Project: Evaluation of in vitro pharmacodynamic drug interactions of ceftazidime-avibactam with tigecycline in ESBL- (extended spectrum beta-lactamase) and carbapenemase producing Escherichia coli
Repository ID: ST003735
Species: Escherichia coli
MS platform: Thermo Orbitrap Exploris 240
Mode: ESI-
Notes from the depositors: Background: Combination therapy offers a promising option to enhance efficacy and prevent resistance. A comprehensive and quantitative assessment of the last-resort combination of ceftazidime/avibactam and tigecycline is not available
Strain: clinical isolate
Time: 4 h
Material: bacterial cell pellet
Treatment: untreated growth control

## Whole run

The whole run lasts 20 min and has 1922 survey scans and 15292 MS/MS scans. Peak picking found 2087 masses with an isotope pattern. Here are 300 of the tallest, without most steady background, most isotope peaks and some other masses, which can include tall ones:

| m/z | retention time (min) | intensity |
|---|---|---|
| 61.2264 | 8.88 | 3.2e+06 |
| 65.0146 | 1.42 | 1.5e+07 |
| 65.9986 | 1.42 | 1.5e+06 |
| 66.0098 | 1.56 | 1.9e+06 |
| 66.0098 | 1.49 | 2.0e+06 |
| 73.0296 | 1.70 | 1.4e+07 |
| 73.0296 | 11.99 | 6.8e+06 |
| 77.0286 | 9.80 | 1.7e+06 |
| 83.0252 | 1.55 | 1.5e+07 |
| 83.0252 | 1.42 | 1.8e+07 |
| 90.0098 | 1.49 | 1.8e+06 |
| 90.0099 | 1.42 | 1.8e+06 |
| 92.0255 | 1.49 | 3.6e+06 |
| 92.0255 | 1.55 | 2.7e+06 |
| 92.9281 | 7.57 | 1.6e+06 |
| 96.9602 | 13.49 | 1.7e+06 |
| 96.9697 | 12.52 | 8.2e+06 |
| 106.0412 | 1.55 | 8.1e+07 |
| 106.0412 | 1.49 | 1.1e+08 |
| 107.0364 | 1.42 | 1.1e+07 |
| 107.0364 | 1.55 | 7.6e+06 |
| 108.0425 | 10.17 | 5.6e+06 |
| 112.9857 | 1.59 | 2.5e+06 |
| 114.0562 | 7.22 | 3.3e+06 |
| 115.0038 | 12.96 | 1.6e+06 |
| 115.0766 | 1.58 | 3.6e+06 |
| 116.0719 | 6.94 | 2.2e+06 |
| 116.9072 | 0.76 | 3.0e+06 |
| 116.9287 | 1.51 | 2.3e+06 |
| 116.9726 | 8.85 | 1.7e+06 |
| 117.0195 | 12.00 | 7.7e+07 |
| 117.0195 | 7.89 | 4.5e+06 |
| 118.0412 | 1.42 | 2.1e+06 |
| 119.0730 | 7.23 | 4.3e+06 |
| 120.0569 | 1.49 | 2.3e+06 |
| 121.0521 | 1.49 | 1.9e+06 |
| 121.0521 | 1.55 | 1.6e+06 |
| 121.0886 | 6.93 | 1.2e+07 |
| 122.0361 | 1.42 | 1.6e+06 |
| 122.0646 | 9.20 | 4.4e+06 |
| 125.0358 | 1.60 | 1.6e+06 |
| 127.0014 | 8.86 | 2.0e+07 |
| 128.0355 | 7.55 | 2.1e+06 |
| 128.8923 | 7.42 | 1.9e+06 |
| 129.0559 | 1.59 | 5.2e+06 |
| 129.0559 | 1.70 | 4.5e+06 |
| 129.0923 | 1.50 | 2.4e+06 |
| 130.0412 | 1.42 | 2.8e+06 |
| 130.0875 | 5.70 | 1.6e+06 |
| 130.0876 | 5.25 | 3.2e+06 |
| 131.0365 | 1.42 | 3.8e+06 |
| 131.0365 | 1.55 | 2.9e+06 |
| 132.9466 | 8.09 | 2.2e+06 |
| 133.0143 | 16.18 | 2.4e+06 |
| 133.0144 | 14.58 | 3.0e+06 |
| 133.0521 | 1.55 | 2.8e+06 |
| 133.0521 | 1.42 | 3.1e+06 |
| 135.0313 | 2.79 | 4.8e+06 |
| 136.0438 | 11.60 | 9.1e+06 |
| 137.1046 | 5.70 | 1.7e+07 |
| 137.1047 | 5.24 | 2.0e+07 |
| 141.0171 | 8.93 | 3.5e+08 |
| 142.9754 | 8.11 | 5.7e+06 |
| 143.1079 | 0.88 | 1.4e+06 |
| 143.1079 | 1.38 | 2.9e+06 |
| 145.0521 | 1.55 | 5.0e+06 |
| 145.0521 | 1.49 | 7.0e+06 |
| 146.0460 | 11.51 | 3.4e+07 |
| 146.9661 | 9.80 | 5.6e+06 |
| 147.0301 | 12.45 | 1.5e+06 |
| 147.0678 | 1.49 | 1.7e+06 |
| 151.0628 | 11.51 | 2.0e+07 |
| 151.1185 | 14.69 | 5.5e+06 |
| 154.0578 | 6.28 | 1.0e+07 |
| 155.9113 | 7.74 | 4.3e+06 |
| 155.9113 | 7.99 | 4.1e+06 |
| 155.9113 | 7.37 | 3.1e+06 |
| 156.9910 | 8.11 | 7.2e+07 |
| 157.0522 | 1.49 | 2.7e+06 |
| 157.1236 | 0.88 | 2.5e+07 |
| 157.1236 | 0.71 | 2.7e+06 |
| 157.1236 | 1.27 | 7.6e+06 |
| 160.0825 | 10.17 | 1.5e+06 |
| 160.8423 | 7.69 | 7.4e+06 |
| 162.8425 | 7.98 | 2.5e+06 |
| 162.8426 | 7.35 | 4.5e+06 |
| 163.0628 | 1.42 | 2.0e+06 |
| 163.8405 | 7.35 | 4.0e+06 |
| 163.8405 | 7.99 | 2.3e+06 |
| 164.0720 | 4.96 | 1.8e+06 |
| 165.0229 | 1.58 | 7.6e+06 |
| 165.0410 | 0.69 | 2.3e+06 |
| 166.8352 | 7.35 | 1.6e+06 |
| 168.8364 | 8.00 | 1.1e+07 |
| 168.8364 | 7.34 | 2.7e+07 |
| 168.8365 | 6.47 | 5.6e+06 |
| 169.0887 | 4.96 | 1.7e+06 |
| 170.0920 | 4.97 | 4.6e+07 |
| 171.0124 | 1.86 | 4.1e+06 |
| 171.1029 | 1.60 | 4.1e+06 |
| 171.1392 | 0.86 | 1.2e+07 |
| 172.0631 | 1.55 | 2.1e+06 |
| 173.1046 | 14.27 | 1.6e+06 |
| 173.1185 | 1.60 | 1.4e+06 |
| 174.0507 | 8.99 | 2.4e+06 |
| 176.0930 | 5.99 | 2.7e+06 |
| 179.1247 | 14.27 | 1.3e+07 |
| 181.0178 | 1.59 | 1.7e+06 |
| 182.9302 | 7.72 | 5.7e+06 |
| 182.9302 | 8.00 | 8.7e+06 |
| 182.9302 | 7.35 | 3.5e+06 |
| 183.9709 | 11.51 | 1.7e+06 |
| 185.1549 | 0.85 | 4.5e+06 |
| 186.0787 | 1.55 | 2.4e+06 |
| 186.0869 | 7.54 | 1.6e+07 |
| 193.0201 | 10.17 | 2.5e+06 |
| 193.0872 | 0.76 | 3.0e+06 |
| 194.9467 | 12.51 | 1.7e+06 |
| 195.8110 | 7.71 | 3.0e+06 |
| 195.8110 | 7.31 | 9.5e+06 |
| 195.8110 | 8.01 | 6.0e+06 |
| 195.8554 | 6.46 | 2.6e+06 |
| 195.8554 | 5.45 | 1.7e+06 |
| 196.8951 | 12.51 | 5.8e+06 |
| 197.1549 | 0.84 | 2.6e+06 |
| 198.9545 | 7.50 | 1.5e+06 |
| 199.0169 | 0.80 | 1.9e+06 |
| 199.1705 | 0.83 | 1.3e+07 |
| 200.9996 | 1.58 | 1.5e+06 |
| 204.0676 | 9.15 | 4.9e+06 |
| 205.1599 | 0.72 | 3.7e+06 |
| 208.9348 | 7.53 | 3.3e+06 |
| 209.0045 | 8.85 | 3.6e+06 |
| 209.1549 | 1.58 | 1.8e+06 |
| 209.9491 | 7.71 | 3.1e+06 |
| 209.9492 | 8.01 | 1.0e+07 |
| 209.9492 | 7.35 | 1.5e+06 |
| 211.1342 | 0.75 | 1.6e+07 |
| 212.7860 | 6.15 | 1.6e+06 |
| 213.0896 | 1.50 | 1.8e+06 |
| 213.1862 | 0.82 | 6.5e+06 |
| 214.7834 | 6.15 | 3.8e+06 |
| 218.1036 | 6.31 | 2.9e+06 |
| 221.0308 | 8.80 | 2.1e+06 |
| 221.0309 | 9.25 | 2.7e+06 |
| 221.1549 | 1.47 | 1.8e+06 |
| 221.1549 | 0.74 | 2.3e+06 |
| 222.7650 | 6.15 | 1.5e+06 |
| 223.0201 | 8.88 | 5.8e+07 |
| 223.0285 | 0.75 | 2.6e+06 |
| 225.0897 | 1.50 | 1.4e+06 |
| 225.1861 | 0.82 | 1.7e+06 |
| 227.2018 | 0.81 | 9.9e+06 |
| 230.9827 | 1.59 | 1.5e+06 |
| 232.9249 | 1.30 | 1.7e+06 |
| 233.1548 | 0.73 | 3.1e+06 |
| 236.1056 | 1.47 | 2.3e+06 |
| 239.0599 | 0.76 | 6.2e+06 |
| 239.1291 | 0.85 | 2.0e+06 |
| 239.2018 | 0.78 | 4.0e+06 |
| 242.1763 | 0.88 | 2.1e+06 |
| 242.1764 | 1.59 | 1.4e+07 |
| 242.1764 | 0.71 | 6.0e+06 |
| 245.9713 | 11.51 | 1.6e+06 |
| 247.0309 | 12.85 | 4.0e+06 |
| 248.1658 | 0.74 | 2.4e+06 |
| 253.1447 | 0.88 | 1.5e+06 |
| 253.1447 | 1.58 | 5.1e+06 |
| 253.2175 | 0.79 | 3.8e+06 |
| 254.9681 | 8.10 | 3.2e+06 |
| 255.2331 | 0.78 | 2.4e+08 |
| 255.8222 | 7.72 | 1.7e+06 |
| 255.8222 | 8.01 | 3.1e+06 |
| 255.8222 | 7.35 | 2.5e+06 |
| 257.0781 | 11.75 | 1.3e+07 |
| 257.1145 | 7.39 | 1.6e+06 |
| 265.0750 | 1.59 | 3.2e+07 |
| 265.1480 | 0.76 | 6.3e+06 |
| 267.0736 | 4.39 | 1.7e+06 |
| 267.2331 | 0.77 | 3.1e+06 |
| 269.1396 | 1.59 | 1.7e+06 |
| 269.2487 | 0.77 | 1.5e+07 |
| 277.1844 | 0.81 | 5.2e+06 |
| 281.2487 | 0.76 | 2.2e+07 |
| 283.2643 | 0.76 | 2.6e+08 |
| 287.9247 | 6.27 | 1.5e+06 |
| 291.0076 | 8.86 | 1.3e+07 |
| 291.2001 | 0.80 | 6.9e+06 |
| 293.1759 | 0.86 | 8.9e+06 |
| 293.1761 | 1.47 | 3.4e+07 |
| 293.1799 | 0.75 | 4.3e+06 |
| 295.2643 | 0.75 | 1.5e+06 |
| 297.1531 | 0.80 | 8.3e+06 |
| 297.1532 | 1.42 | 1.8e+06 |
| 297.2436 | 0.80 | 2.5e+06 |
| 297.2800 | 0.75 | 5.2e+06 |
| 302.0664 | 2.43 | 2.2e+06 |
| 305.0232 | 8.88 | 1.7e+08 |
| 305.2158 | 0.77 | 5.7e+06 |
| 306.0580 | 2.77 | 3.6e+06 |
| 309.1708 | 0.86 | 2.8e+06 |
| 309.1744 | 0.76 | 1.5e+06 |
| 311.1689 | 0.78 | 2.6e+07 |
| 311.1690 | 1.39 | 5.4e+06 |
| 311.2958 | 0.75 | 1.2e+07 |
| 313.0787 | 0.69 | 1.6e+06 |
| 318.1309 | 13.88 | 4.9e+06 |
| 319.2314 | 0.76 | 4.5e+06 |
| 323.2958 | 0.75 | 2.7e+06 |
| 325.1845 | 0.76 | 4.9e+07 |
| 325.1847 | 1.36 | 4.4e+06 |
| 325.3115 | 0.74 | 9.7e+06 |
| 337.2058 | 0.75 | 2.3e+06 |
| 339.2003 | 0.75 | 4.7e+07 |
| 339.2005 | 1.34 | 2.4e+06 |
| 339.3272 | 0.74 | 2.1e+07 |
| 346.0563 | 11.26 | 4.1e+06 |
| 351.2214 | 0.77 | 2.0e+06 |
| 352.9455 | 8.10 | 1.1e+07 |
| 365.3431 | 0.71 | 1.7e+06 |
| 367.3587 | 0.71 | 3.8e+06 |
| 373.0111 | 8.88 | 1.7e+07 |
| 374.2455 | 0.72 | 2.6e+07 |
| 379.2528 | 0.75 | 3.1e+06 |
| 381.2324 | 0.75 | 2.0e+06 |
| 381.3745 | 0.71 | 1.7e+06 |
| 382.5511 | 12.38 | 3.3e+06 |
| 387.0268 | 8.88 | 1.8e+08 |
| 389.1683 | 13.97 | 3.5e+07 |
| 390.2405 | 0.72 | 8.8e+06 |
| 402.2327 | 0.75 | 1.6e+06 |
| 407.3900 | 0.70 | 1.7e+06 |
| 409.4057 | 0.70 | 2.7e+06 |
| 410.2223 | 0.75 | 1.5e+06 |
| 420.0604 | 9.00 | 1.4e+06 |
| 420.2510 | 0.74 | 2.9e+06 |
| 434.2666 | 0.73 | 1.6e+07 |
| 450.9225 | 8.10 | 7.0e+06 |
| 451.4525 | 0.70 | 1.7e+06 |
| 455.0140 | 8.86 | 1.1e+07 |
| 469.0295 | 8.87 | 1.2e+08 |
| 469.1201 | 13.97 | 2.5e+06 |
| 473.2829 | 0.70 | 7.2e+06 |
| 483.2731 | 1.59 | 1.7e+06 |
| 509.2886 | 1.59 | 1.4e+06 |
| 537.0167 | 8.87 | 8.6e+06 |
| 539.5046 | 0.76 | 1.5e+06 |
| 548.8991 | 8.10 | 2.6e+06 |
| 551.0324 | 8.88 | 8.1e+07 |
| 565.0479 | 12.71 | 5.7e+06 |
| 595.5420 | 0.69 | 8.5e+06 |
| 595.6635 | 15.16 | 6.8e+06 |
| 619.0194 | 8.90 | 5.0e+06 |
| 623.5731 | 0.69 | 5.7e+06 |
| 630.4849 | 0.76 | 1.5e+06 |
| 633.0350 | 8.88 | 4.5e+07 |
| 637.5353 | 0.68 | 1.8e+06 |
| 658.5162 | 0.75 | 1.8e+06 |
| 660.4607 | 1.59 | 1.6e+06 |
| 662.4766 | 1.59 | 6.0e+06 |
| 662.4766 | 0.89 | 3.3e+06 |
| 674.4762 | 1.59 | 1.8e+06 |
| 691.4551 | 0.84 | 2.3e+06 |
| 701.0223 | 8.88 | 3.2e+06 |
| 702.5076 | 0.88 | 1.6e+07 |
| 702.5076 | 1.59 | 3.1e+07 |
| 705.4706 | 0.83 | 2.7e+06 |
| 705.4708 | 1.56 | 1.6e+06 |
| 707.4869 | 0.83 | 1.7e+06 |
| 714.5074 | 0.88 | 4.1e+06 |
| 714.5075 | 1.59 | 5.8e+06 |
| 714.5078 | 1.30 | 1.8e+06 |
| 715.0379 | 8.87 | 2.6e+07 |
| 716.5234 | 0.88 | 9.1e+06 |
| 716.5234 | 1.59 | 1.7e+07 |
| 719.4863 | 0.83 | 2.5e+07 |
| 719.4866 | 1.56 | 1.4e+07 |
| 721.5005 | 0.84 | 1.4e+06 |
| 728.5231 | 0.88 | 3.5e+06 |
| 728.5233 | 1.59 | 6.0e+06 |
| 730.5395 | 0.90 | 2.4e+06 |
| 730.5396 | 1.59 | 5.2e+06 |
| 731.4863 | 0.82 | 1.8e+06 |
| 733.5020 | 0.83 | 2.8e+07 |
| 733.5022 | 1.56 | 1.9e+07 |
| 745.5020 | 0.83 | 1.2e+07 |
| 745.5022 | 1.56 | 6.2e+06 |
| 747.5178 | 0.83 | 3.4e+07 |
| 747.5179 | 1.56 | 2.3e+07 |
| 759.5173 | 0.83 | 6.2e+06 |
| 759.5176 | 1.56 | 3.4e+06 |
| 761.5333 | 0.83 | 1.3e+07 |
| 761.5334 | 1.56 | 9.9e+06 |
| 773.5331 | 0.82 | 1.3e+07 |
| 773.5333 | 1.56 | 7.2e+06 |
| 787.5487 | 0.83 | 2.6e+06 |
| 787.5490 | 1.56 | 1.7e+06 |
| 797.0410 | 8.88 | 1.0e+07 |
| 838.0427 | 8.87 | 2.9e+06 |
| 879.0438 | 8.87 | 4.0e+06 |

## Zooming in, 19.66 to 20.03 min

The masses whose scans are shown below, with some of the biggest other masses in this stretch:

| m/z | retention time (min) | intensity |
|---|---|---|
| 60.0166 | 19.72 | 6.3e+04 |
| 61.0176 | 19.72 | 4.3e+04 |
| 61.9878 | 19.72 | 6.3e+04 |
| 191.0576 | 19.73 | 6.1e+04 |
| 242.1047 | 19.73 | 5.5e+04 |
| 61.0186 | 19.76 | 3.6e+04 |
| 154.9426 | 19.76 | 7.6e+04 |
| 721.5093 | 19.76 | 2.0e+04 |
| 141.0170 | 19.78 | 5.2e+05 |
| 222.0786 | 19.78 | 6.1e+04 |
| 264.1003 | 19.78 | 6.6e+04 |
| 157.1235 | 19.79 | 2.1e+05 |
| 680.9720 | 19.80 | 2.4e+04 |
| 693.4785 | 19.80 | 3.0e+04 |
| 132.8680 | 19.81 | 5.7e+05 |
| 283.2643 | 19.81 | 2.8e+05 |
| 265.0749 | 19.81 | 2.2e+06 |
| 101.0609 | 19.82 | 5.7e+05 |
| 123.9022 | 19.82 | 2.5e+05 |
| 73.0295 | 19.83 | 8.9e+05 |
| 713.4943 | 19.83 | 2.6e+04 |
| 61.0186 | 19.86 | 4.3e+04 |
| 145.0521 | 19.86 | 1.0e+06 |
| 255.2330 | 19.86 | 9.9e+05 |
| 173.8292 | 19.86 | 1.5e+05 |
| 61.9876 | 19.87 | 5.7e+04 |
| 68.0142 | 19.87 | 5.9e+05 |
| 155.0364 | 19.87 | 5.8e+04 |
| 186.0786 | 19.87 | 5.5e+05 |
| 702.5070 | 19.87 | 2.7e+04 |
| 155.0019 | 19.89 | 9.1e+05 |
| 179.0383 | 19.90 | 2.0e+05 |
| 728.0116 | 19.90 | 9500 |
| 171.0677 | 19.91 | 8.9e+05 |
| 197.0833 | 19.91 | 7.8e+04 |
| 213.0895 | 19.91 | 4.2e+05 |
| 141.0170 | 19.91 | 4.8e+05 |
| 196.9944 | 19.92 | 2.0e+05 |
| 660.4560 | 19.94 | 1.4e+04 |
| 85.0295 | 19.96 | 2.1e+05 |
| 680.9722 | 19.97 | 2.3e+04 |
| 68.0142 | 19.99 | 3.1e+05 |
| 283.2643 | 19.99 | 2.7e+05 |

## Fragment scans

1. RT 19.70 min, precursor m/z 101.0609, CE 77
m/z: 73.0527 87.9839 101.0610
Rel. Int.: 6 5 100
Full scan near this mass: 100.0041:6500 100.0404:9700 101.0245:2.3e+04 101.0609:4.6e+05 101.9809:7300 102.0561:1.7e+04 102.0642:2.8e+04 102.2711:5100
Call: Tentative composition C5H9O2-. A better scan would help confirm this.

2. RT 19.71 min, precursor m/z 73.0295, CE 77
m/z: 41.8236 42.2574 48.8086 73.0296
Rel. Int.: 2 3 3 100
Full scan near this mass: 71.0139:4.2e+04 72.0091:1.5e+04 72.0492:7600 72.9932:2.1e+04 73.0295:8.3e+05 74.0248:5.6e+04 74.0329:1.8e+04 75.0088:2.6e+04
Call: The ion is C3H5O2-. A better scan would help confirm this.

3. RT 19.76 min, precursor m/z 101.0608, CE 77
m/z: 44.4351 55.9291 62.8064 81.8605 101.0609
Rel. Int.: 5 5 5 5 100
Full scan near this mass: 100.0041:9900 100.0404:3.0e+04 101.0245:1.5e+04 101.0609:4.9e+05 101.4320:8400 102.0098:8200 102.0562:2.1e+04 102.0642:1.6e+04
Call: Tentative composition C5H9O2-. A better scan would help confirm this.

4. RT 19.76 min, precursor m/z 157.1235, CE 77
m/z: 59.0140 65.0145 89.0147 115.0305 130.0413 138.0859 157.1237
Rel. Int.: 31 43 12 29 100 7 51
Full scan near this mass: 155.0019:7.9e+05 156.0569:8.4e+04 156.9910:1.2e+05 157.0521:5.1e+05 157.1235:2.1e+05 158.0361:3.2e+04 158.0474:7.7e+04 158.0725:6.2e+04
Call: C9H17O2-; most likely C9H18O2 as [M-H]-. No structure assigned. Much of the strong signal is not assigned to this ion. The spectrum may be mixed.

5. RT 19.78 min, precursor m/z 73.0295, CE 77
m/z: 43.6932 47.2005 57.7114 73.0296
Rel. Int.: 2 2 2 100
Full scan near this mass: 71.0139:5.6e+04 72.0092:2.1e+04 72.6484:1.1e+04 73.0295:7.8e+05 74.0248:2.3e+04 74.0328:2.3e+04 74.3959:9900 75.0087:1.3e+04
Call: The ion is C3H5O2-. A better scan would help confirm this.

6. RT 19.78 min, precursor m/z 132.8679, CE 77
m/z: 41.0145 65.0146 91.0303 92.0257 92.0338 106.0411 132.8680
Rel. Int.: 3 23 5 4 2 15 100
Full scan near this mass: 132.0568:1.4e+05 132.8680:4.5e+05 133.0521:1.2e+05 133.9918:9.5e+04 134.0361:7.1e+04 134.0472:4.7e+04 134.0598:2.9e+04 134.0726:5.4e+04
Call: No confident match or formula.

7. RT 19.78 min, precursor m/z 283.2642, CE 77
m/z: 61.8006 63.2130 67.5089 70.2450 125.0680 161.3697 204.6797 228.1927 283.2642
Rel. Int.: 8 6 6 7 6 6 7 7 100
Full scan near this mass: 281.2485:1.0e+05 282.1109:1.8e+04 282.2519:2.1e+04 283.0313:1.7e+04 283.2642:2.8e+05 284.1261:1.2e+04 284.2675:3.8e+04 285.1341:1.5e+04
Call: The ion is C18H35O2-. A better scan would help confirm this.

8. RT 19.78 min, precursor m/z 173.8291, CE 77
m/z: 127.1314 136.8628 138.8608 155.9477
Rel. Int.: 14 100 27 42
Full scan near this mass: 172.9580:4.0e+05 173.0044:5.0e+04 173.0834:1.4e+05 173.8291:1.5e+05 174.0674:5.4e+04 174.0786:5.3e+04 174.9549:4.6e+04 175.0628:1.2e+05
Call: Reads as inorganic or metal-containing ion. The spectrum may be mixed.

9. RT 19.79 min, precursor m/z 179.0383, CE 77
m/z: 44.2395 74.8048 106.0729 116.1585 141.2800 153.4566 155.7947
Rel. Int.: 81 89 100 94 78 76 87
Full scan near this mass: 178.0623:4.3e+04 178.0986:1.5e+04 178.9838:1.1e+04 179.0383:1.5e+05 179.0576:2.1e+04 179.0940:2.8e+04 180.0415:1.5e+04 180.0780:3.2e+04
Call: The ion is C6H11O4S-. A better scan would help confirm this. Much of the strong signal is not assigned to this ion.

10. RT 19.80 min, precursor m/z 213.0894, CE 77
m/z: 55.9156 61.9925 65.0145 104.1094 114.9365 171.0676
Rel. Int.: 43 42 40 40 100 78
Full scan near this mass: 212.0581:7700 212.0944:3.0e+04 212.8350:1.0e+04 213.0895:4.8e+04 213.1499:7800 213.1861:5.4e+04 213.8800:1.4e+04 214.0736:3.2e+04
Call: Tentative composition C10H9N6-. A better scan would help confirm this. Much of the strong signal is not assigned to this ion. The spectrum may be mixed.

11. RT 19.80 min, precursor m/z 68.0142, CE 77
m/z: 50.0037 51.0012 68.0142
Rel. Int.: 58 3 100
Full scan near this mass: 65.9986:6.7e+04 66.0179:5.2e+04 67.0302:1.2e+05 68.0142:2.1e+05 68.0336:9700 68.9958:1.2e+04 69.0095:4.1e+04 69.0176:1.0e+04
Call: Precursor loses H2O to 50.0037. C3H2NO-; most likely C3H3NO as [M-H]-. No structure assigned. A better scan would help confirm this.

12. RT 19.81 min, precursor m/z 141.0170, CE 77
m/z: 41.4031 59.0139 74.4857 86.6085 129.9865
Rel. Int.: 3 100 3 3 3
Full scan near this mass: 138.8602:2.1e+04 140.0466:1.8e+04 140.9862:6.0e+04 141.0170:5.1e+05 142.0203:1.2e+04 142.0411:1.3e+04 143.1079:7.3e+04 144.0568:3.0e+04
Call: Tentative composition C4H6NaO4-. Another ion of the same compound would help confirm this.

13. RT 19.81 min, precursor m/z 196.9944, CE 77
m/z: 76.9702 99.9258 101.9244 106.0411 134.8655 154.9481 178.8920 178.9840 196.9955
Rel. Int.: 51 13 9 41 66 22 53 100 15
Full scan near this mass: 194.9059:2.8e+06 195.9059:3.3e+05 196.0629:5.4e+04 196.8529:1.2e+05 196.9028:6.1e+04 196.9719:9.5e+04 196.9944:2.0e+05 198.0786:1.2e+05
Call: Reads as inorganic or metal-containing ion. The spectrum may be mixed.

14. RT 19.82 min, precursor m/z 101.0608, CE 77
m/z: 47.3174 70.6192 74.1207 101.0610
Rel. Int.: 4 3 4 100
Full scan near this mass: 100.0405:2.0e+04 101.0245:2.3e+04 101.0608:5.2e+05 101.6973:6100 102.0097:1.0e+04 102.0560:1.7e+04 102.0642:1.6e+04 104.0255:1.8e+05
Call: The ion is C5H9O2-. A better scan would help confirm this.

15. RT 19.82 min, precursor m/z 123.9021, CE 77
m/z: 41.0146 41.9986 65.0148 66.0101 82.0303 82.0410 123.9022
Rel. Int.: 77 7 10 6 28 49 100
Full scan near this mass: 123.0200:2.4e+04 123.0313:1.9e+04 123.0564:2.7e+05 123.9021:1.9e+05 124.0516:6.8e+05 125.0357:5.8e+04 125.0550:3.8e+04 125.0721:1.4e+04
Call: Not annotated. The spectrum may be mixed.

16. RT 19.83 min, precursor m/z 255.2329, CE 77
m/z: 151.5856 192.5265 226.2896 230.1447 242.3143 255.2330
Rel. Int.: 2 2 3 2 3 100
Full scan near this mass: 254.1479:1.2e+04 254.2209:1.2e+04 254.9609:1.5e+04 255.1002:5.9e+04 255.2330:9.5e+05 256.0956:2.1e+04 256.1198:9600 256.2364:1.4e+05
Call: The ion is C16H31O2-. A better scan would help confirm this.

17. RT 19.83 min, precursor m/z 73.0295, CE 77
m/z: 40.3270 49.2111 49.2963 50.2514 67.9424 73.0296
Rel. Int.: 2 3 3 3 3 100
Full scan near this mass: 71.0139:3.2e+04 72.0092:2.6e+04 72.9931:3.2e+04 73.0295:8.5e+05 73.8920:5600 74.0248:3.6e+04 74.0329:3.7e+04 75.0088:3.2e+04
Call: The ion is C3H5O2-. A better scan would help confirm this.

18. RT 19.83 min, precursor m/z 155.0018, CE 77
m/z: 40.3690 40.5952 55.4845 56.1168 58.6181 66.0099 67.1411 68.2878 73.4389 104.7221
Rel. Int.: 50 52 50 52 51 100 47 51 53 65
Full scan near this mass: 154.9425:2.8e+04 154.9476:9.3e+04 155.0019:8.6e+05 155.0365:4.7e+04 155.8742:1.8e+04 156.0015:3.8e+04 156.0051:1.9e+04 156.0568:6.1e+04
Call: Tentative composition C3H7O5S-. A better scan would help confirm this. Much of the strong signal is not assigned to this ion.

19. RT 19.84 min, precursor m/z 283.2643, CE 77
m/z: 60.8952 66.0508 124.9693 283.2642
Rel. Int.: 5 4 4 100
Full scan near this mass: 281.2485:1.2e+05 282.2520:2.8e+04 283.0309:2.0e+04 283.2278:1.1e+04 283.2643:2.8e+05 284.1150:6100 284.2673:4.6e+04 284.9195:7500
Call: The ion is C18H35O2-.

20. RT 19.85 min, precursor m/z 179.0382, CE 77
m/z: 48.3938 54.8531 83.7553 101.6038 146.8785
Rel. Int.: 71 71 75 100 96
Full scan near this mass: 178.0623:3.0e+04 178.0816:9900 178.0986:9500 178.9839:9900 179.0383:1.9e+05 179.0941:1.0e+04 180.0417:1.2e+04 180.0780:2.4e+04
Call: The ion is C6H11O4S-. A better scan would help confirm this. Much of the strong signal is not assigned to this ion.

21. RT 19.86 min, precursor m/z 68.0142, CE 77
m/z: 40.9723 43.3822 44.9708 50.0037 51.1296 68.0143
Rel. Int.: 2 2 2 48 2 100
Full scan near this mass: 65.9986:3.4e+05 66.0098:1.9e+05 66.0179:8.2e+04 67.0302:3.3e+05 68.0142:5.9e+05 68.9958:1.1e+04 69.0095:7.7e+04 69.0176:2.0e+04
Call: Precursor loses H2O to 50.0037. C3H2NO-; most likely C3H3NO as [M-H]-. No structure assigned.
Possible structures for C3H3NO [M-H]- (probability): 0.07 2-aminocycloprop-2-en-1-one, Nc1cc1=O; 0.05 Propiolamide, C#CC(N)=O; 0.03 2-hydroxyprop-2-enenitrile, C=C(O)C#N; 0.85 none of these

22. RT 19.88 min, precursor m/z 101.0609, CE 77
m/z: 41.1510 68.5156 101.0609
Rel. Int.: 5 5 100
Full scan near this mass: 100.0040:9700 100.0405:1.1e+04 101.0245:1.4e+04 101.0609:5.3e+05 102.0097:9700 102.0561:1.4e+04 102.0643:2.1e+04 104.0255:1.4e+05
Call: The ion is C5H9O2-. A better scan would help confirm this.

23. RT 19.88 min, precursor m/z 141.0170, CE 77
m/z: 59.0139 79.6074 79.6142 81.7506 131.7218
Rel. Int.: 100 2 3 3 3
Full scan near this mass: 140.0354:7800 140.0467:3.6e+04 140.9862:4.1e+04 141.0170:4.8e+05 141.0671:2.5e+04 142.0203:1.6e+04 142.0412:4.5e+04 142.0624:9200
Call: Tentative composition C4H6NaO4-. Another ion of the same compound would help confirm this.

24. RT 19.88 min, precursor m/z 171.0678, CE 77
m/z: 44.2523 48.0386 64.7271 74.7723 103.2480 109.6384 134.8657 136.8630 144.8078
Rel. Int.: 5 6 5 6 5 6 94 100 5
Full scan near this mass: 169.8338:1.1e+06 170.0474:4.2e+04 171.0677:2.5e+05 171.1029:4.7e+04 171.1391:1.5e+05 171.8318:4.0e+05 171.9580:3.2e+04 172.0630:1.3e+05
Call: The ion is C9H7N4-. A better scan would help confirm this. Much of the strong signal is not assigned to this ion.

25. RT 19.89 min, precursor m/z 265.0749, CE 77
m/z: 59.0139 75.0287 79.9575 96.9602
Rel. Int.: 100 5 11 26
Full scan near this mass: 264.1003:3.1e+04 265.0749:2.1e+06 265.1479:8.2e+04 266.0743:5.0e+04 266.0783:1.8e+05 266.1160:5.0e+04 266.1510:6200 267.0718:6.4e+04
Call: Tentative composition C10H17O6S-. A better scan would help confirm this.

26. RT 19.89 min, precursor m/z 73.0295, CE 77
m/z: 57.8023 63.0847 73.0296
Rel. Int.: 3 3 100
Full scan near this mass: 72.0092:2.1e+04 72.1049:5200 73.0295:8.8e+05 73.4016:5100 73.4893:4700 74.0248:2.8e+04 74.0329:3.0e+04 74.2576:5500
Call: The ion is C3H5O2-. A better scan would help confirm this.

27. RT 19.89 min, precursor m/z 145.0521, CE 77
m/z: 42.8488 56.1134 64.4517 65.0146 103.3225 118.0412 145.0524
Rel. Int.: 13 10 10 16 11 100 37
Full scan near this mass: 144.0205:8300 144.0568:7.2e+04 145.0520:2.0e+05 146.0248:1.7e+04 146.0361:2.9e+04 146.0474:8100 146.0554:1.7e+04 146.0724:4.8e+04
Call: Precursor loses HCN to 118.0412. Peaks explained: 118.0412 C6H4N3-, 65.0146 C3HN2-. C7H5N4-; most likely C7H6N4 as [M-H]-. No structure assigned.

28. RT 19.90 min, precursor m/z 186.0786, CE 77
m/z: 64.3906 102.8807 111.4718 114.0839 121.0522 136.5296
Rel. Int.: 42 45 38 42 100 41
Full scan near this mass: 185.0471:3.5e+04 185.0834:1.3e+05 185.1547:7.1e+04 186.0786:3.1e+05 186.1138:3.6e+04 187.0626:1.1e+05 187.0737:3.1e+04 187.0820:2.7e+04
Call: Tentative composition C9H8N5-. Much of the strong signal is not assigned to this ion.

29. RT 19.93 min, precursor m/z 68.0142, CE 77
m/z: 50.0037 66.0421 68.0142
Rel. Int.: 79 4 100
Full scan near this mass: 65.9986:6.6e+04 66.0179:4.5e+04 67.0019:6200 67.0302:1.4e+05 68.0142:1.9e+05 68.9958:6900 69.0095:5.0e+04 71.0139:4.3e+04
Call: Precursor loses H2O to 50.0037. C3H2NO-; most likely C3H3NO as [M-H]-. No structure assigned. A better scan would help confirm this.

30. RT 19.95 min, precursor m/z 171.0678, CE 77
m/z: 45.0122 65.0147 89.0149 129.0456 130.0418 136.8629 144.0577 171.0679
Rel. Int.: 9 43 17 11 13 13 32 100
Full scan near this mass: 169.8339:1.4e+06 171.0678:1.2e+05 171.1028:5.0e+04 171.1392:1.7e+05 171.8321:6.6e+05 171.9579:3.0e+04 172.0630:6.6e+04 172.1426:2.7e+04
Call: Fragments: 144.0577 C8H6N3-, 130.0418 C7H4N3-, 129.0456 C8H5N2-, 65.0147 C3HN2-. C9H7N4-; most likely C9H8N4 as [M-H]-. No structure assigned.
Possible structures for C9H8N4 [M-H]- (probability): 0.10 2-ethylpropane-1,1,3,3-tetracarbonitrile, CCC(C(C#N)C#N)C(C#N)C#N; 0.10 2,2-dimethylpropane-1,1,3,3-tetracarbonitrile, CC(C)(C(C#N)C#N)C(C#N)C#N; 0.09 2-amino-4,6-dimethylpyridine-3,5-dicarbonitrile, Cc1nc(N)c(C#N)c(C)c1C#N; 0.03 4-amino-2-methylpenta-1,3-diene-1,1,3-tricarbonitrile, CC(N)=C(C#N)C(C)=C(C#N)C#N; 0.68 none of these

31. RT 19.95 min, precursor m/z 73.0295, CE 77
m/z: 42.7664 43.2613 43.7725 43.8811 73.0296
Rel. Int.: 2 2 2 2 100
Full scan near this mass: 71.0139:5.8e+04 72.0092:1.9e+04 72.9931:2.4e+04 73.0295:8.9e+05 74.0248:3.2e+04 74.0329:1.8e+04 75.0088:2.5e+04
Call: The ion is C3H5O2-. A better scan would help confirm this.

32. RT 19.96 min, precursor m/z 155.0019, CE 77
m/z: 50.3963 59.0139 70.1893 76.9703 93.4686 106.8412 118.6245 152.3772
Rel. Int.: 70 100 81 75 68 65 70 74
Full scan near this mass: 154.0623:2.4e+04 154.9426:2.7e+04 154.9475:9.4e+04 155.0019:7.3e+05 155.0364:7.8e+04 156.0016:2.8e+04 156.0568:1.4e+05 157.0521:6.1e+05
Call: Assigned ions: 76.9703 CHO2S-, 59.0139 C2H3O2-. Tentative composition C3H7O5S-.

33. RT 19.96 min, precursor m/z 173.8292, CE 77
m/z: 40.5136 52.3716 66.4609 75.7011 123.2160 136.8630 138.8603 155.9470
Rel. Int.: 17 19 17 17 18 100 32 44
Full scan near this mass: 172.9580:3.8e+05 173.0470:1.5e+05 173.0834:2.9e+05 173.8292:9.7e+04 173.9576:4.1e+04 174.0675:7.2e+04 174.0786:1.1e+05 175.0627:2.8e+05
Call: Reads as inorganic or metal-containing ion. The spectrum may be mixed.

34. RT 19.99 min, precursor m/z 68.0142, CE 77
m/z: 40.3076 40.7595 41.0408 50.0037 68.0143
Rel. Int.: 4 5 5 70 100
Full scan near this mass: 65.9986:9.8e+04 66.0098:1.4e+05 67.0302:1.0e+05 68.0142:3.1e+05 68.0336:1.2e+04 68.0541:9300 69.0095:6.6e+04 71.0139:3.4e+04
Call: Precursor loses H2O to 50.0037. C3H2NO-; most likely C3H3NO as [M-H]-. No structure assigned. A better scan would help confirm this.
Possible structures for C3H3NO [M-H]- (probability): 0.12 2-aminocycloprop-2-en-1-one, Nc1cc1=O; 0.05 Propiolamide, C#CC(N)=O; 0.03 2-hydroxyprop-2-enenitrile, C=C(O)C#N; 0.80 none of these

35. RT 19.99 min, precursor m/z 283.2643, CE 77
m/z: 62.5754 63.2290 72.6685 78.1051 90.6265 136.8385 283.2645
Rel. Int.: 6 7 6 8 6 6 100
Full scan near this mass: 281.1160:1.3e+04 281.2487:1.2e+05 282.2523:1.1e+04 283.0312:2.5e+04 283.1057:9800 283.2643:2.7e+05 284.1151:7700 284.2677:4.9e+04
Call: The ion is C18H35O2-. A better scan would help confirm this.

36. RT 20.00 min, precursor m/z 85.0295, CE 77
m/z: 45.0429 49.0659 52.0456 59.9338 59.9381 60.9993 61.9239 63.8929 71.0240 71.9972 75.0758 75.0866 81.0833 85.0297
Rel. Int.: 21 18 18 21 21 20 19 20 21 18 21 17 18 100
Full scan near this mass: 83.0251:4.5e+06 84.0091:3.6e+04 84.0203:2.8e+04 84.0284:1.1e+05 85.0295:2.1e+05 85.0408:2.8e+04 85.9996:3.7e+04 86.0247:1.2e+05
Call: Tentative composition C4H5O2-. Much of the strong signal is not assigned to this ion.

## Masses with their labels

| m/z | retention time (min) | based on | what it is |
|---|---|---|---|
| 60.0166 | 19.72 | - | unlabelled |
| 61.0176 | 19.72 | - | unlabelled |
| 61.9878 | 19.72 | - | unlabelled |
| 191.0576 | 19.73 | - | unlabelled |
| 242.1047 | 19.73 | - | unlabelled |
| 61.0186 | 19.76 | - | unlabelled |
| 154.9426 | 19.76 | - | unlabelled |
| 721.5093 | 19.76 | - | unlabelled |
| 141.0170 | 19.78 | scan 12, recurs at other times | tentatively C4H6NaO4- (perhaps background, or a peak's tail) |
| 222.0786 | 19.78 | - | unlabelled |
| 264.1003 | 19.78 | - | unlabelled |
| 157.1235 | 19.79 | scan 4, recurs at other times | probably C9H18O2 [M-H]- (the spectrum may be mixed) (perhaps background, or a peak's tail) |
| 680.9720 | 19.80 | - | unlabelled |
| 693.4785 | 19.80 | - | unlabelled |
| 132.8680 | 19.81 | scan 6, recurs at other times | unlabelled (perhaps background, or a peak's tail) |
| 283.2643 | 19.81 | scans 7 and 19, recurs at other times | probably C18H35O2- (perhaps background, or a peak's tail) |
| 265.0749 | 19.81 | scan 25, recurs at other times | tentatively C10H17O6S- (perhaps background, or a peak's tail) |
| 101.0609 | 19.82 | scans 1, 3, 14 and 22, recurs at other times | tentatively C5H9O2- (perhaps background, or a peak's tail) |
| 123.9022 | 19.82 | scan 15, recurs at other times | unlabelled (perhaps background, or a peak's tail) |
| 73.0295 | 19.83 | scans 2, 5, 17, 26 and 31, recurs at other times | probably C3H5O2- (perhaps background, or a peak's tail) |
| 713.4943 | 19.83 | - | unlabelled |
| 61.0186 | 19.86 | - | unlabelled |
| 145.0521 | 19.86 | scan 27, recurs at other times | probably C7H6N4 [M-H]- (perhaps background, or a peak's tail) |
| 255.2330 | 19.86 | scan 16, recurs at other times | probably C16H31O2- (perhaps background, or a peak's tail) |
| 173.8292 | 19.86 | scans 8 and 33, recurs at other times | probably an inorganic or metal-containing ion (perhaps background, or a peak's tail) |
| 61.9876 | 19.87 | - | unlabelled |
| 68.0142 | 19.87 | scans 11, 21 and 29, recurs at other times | probably C3H3NO [M-H]- (perhaps background, or a peak's tail) |
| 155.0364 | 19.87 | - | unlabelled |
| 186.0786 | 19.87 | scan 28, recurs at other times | tentatively C9H8N5- (the spectrum may be mixed) (perhaps background, or a peak's tail) |
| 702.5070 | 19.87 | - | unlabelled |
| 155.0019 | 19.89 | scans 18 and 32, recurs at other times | tentatively C3H7O5S- (the spectrum may be mixed) (perhaps background, or a peak's tail) |
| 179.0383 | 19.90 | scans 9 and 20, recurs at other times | probably C6H11O4S- (the spectrum may be mixed) (perhaps background, or a peak's tail) |
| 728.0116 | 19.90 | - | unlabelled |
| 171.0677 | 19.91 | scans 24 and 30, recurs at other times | probably C9H8N4 [M-H]- (perhaps background, or a peak's tail) |
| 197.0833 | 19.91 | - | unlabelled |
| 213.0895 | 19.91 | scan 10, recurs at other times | tentatively C10H9N6- (the spectrum may be mixed) (perhaps background, or a peak's tail) |
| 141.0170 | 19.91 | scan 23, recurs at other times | tentatively C4H6NaO4- (perhaps background, or a peak's tail) |
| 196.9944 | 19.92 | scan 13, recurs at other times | probably an inorganic or metal-containing ion (perhaps background, or a peak's tail) |
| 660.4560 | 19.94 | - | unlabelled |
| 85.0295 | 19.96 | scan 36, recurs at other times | tentatively C4H5O2- (the spectrum may be mixed) (perhaps background, or a peak's tail) |
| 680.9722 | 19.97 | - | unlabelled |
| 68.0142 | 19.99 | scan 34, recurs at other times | probably C3H3NO [M-H]- (perhaps background, or a peak's tail) |
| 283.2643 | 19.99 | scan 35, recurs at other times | probably C18H35O2- (perhaps background, or a peak's tail) |